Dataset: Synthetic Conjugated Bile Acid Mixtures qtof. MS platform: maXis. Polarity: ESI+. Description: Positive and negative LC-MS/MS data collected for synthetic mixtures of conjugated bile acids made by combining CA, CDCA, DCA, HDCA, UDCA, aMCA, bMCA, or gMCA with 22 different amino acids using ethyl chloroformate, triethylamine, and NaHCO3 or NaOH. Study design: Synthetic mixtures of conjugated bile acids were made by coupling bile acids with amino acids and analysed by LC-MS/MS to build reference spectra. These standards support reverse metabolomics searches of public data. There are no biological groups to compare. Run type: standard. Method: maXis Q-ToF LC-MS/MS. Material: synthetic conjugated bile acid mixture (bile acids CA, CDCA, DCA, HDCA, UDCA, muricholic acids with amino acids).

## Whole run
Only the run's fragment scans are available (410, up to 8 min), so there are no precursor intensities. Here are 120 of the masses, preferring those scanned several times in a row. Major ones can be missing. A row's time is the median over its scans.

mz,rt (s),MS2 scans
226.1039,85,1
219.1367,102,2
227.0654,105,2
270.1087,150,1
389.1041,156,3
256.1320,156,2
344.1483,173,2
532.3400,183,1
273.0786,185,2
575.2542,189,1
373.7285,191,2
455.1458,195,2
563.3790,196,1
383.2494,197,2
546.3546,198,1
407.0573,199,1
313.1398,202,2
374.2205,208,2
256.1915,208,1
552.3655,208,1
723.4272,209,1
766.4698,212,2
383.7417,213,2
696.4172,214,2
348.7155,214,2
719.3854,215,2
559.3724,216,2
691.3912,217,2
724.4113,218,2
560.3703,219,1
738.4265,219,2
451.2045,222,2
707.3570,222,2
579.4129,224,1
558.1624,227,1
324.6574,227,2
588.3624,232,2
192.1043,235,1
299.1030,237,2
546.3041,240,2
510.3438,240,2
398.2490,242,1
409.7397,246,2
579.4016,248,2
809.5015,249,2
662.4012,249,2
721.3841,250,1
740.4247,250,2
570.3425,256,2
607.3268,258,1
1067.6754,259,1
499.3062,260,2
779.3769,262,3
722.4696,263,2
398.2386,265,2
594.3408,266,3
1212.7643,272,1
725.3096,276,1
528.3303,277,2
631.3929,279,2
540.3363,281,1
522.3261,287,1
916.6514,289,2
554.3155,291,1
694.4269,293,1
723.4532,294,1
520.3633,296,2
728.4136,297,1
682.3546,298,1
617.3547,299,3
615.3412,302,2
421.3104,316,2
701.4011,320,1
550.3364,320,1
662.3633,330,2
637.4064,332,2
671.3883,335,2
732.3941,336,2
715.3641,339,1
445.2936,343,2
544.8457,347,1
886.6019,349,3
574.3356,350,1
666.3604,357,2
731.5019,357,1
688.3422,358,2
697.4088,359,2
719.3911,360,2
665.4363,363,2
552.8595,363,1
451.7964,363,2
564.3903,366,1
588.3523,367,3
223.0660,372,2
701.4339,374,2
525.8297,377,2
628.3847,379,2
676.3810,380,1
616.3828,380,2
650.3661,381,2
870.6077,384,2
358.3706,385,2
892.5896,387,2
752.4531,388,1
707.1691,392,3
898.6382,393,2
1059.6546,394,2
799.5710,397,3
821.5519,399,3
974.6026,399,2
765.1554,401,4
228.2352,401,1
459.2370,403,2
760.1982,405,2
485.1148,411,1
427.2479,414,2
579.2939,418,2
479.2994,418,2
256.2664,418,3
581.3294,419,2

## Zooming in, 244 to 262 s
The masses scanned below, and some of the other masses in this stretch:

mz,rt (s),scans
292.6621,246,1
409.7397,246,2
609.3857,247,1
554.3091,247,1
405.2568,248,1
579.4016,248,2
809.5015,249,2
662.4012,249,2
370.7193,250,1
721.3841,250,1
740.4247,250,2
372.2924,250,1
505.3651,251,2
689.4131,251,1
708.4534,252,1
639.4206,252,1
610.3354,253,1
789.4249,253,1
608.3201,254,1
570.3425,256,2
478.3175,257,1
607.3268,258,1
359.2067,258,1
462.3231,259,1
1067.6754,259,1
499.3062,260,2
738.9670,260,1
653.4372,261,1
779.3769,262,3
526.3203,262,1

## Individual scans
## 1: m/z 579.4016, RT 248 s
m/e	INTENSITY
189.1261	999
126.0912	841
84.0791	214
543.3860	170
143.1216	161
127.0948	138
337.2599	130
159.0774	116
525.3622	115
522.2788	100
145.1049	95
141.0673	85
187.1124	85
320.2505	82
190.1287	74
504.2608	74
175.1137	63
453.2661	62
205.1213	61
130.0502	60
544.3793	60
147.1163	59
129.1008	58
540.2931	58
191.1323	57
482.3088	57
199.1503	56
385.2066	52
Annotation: C32H55N2O7+; most likely C32H54N2O7 as [M+H]+. No structure assigned.

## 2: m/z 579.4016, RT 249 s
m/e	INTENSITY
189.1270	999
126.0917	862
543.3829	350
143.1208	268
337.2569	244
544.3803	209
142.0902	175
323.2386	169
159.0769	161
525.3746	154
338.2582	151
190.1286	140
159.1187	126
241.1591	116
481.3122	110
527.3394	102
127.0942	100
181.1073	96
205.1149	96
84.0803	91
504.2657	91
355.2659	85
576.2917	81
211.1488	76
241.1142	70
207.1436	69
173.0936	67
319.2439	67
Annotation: C32H55N2O7+; most likely C32H54N2O7 as [M+H]+. No structure assigned.

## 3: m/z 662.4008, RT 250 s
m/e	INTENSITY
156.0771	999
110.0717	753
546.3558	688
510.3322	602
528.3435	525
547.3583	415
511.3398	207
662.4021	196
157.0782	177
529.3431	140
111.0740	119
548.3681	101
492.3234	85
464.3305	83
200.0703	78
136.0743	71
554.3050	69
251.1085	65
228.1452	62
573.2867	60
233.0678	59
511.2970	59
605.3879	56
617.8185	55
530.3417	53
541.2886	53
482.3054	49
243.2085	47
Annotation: By mass alone: 156.0771 C6H10N3O2+, 110.0717 C5H8N3+. Commonly read as 110.0717 (histidine immonium), though other structures fit. No confident formula. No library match.

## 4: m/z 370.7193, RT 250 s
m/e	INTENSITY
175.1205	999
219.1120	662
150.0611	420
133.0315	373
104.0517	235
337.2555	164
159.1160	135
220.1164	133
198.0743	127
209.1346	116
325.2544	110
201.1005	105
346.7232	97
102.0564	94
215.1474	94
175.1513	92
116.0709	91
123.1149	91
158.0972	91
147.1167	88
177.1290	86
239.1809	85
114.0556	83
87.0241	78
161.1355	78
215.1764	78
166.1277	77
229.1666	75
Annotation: By mass alone: 158.0972 C11H12N+, 116.0709 C5H10NO2+, 114.0556 C5H8NO2+, 102.0564 C4H8NO2+. No confident formula. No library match.

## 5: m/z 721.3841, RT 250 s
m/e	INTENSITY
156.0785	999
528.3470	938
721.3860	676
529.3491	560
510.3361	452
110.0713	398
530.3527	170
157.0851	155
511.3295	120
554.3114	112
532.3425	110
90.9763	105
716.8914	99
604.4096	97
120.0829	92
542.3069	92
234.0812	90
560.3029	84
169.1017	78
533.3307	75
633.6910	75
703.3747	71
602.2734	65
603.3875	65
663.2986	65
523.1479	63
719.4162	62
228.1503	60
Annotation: By mass alone: 169.1017 C13H13+, 110.0713 C5H8N3+. Commonly read as 110.0713 (histidine immonium), though other structures fit. Ranked ion formulas (unconfirmed): C42H54N2NaO7+ 0.14. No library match.

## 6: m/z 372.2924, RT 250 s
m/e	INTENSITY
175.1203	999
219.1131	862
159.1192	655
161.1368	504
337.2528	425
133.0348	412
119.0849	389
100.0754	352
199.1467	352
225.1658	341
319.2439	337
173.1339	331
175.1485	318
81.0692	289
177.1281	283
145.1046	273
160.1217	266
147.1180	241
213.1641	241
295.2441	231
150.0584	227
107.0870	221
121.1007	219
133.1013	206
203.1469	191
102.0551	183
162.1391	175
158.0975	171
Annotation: By mass alone: 173.1339 C13H17+, 158.0975 C11H12N+, 147.1180 C11H15+, 133.1013 C10H13+, 107.0870 C8H11+, 102.0551 C4H8NO2+. No confident formula. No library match.

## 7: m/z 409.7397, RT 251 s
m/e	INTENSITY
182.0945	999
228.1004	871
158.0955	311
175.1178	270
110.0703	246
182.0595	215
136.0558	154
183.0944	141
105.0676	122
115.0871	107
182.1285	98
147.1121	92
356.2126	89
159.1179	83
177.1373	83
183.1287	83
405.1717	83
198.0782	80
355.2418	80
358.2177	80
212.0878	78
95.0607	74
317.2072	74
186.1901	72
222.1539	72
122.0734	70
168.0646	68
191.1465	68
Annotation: By mass alone: 159.1179 C12H15+, 115.0871 C5H11N2O+, 95.0607 C5H7N2+. No confident formula. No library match.

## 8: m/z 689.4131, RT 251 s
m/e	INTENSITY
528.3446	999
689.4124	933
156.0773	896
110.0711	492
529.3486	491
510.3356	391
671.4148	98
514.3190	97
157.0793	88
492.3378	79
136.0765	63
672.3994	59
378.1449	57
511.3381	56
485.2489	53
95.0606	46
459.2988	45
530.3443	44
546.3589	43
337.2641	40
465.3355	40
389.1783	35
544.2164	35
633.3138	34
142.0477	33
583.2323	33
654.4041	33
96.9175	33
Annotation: Tentative composition C36H57N4O9+. (p = 0.54).
Peaks: m/z 689.4124 C36H57N4O9+ (precursor) | m/z 530.3443 C26H48N3O8+ | m/z 528.3446 C30H46N3O5+ | m/z 514.3190 C30H44NO6+ | m/z 510.3356 C30H44N3O4+ | m/z 465.3355 C26H45N2O5+ | m/z 337.2641 C23H33N2+ | m/z 156.0773 C6H10N3O2+ | m/z 136.0765 C8H10NO+ | m/z 110.0711 C5H8N3+ | m/z 95.0606 C5H7N2+

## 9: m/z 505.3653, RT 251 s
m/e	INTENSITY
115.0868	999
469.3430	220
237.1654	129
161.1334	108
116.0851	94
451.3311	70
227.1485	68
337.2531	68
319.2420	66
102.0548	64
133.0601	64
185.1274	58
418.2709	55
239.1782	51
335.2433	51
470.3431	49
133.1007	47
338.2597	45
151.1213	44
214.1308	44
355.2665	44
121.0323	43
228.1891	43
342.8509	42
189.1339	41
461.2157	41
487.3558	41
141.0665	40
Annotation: C29H49N2O5+; most likely C29H48N2O5 as [M+H]+. No structure assigned. (p = 0.78). Likely class: Steroids and steroid derivatives.
Peaks: m/z 487.3558 C29H47N2O4+ | m/z 469.3430 C29H45N2O3+ | m/z 355.2665 C24H35O2+ | m/z 239.1782 C13H23N2O2+ | m/z 237.1654 C18H21+ | m/z 161.1334 C12H17+ | m/z 115.0868 C5H11N2O+ | m/z 102.0548 C4H8NO2+

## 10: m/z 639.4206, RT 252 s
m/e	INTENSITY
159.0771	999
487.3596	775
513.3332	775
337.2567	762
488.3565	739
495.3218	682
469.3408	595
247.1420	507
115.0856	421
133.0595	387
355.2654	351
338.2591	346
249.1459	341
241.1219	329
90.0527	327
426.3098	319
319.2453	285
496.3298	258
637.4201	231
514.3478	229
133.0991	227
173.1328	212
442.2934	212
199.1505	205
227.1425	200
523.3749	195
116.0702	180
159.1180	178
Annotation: By mass alone: 173.1328 C13H17+, 159.1180 C12H15+, 159.0771 C6H11N2O3+. No confident formula. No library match.

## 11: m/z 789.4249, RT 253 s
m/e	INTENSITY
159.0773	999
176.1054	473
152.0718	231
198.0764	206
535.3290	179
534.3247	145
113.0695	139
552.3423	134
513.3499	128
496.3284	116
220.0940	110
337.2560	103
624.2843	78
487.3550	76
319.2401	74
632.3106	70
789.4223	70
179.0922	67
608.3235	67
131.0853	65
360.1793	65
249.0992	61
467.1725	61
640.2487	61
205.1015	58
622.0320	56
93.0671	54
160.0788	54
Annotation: By mass alone: 159.0773 C6H11N2O3+, 152.0718 C8H10NO2+. No confident formula. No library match.

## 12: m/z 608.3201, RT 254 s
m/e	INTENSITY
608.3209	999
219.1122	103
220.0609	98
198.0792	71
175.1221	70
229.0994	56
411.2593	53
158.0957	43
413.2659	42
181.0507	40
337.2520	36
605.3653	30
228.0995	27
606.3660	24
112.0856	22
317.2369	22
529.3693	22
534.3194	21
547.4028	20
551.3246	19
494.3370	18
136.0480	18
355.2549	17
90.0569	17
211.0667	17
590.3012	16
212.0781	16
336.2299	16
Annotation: Mass differences fit C2H2O3 to 534.3194. No confident formula. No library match.

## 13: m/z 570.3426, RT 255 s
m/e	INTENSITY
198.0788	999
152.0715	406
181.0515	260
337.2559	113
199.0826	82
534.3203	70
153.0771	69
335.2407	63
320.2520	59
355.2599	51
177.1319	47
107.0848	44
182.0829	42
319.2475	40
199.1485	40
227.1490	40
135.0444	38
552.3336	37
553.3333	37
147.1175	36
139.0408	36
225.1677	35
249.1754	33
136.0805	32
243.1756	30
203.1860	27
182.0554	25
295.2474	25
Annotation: C33H48NO7+; most likely C33H47NO7 as [M+H]+. No structure assigned. Some main peaks are unassigned, so the spectrum may be mixed.

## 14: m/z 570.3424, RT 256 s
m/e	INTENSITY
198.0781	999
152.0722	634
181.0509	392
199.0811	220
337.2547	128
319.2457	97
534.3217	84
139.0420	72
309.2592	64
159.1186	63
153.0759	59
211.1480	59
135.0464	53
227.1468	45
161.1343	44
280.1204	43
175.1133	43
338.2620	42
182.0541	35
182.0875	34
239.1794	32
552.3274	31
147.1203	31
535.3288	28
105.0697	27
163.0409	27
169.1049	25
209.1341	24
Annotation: C33H48NO7+; most likely C33H47NO7 as [M+H]+. No structure assigned. (p = 0.94). Likely class: Steroids and steroid derivatives.
Candidates for C33H47NO7 [M+H]+, with the chance of each: CC(CCC(=O)NC(Cc1ccc(O)c(O)c1)C(=O)O)C1CCC2C3C(=O)CC4CC(O)CCC4(C)C3CCC12C (in silico) (20%) | other (80%)
Peaks: m/z 534.3217 C33H44NO5+ | m/z 337.2547 C24H33O+ | m/z 319.2457 C24H31+ | m/z 309.2592 C23H33+ | m/z 280.1204 C14H18NO5+ | m/z 211.1480 C16H19+ | m/z 198.0781 C9H12NO4+ | m/z 181.0509 C9H9O4+ | m/z 175.1133 C12H15O+ | m/z 161.1343 C12H17+ | m/z 159.1186 C12H15+ | m/z 152.0722 C8H10NO2+

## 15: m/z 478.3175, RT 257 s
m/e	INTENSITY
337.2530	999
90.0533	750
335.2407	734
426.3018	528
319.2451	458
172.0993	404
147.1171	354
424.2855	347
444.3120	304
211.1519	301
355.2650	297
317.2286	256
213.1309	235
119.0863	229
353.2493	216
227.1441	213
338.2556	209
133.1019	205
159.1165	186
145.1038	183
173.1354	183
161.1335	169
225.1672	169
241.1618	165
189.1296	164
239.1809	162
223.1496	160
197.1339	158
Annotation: The ion is C27H44NO6+. (p = 0.93). Likely class: Steroids and steroid derivatives.
Candidates for C27H45NO7 [M+H-H2O]+, with the chance of each: Ser-aMCA, CC(CCC(=O)NC(CO)C(=O)O)C1CCC2C3C(O)C(O)C4CC(O)CCC4(C)C3CCC12C (in silico) (20%) | other (80%)
Peaks: m/z 424.2855 C27H38NO3+ | m/z 355.2650 C24H35O2+ | m/z 353.2493 C24H33O2+ | m/z 337.2530 C24H33O+ | m/z 335.2407 C24H31O+ | m/z 319.2451 C24H31+ | m/z 317.2286 C24H29+ | m/z 239.1809 C18H23+ | m/z 227.1441 C16H19O+ | m/z 223.1496 C17H19+ | m/z 197.1339 C15H17+ | m/z 189.1296 C13H17O+ | m/z 161.1335 C12H17+ | m/z 147.1171 C11H15+ | m/z 133.1019 C10H13+ | m/z 119.0863 C9H11+

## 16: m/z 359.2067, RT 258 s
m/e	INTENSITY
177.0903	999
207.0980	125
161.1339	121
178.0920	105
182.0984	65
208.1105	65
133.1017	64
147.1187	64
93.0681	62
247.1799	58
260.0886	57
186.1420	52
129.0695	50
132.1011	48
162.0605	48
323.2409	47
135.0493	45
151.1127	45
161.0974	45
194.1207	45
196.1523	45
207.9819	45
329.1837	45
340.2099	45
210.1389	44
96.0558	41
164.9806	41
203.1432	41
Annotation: By mass alone: 161.1339 C12H17+, 133.1017 C10H13+. No confident formula. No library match.

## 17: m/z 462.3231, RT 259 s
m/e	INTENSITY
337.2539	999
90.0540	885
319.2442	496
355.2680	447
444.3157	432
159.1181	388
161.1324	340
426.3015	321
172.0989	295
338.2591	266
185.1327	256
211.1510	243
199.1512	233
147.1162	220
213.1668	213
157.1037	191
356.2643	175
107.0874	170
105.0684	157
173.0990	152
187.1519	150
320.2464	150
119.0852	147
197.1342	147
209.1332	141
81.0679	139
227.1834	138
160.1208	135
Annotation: The ion is C27H44NO5+. A better scan would help confirm this.

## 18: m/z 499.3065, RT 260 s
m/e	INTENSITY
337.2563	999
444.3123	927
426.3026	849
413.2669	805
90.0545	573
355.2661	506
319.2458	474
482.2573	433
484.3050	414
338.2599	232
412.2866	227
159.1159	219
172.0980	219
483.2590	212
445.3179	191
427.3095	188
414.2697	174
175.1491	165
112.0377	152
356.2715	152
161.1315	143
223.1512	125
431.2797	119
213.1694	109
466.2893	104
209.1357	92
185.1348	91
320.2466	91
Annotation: Mass differences fit C6H10O5 to 337.2563, C6H12O6 to 319.2458. By mass alone: 90.0545 C3H8NO2+. No confident formula. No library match.

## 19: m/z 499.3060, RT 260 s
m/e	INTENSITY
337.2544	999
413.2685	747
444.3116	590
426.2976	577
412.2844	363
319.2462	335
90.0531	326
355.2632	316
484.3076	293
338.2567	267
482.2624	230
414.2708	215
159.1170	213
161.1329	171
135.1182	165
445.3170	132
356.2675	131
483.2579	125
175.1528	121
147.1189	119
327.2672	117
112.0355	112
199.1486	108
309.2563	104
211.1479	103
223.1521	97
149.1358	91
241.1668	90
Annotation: Mass differences fit C6H10O5 to 337.2544. By mass alone: 161.1329 C12H17+, 159.1170 C12H15+, 135.1182 C10H15+. No confident formula. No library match.

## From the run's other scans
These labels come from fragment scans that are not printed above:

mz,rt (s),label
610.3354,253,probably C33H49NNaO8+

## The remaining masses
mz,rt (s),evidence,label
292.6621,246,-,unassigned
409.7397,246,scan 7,unassigned
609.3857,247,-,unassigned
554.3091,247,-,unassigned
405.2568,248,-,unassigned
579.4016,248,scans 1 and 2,probably C32H54N2O7 [M+H]+
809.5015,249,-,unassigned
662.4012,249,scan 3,unassigned
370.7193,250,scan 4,unassigned
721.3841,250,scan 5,unassigned
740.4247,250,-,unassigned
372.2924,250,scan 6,unassigned
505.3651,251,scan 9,probably C29H48N2O5 [M+H]+
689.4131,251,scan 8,tentatively C36H57N4O9+
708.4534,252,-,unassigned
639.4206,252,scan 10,unassigned
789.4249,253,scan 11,unassigned
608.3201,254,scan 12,unassigned
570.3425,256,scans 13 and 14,probably C33H47NO7 [M+H]+ (the spectrum may be mixed)
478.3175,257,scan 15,C27H44NO6+
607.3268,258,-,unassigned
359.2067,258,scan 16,unassigned
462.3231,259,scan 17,probably C27H44NO5+
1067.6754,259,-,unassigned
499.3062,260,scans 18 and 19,unassigned
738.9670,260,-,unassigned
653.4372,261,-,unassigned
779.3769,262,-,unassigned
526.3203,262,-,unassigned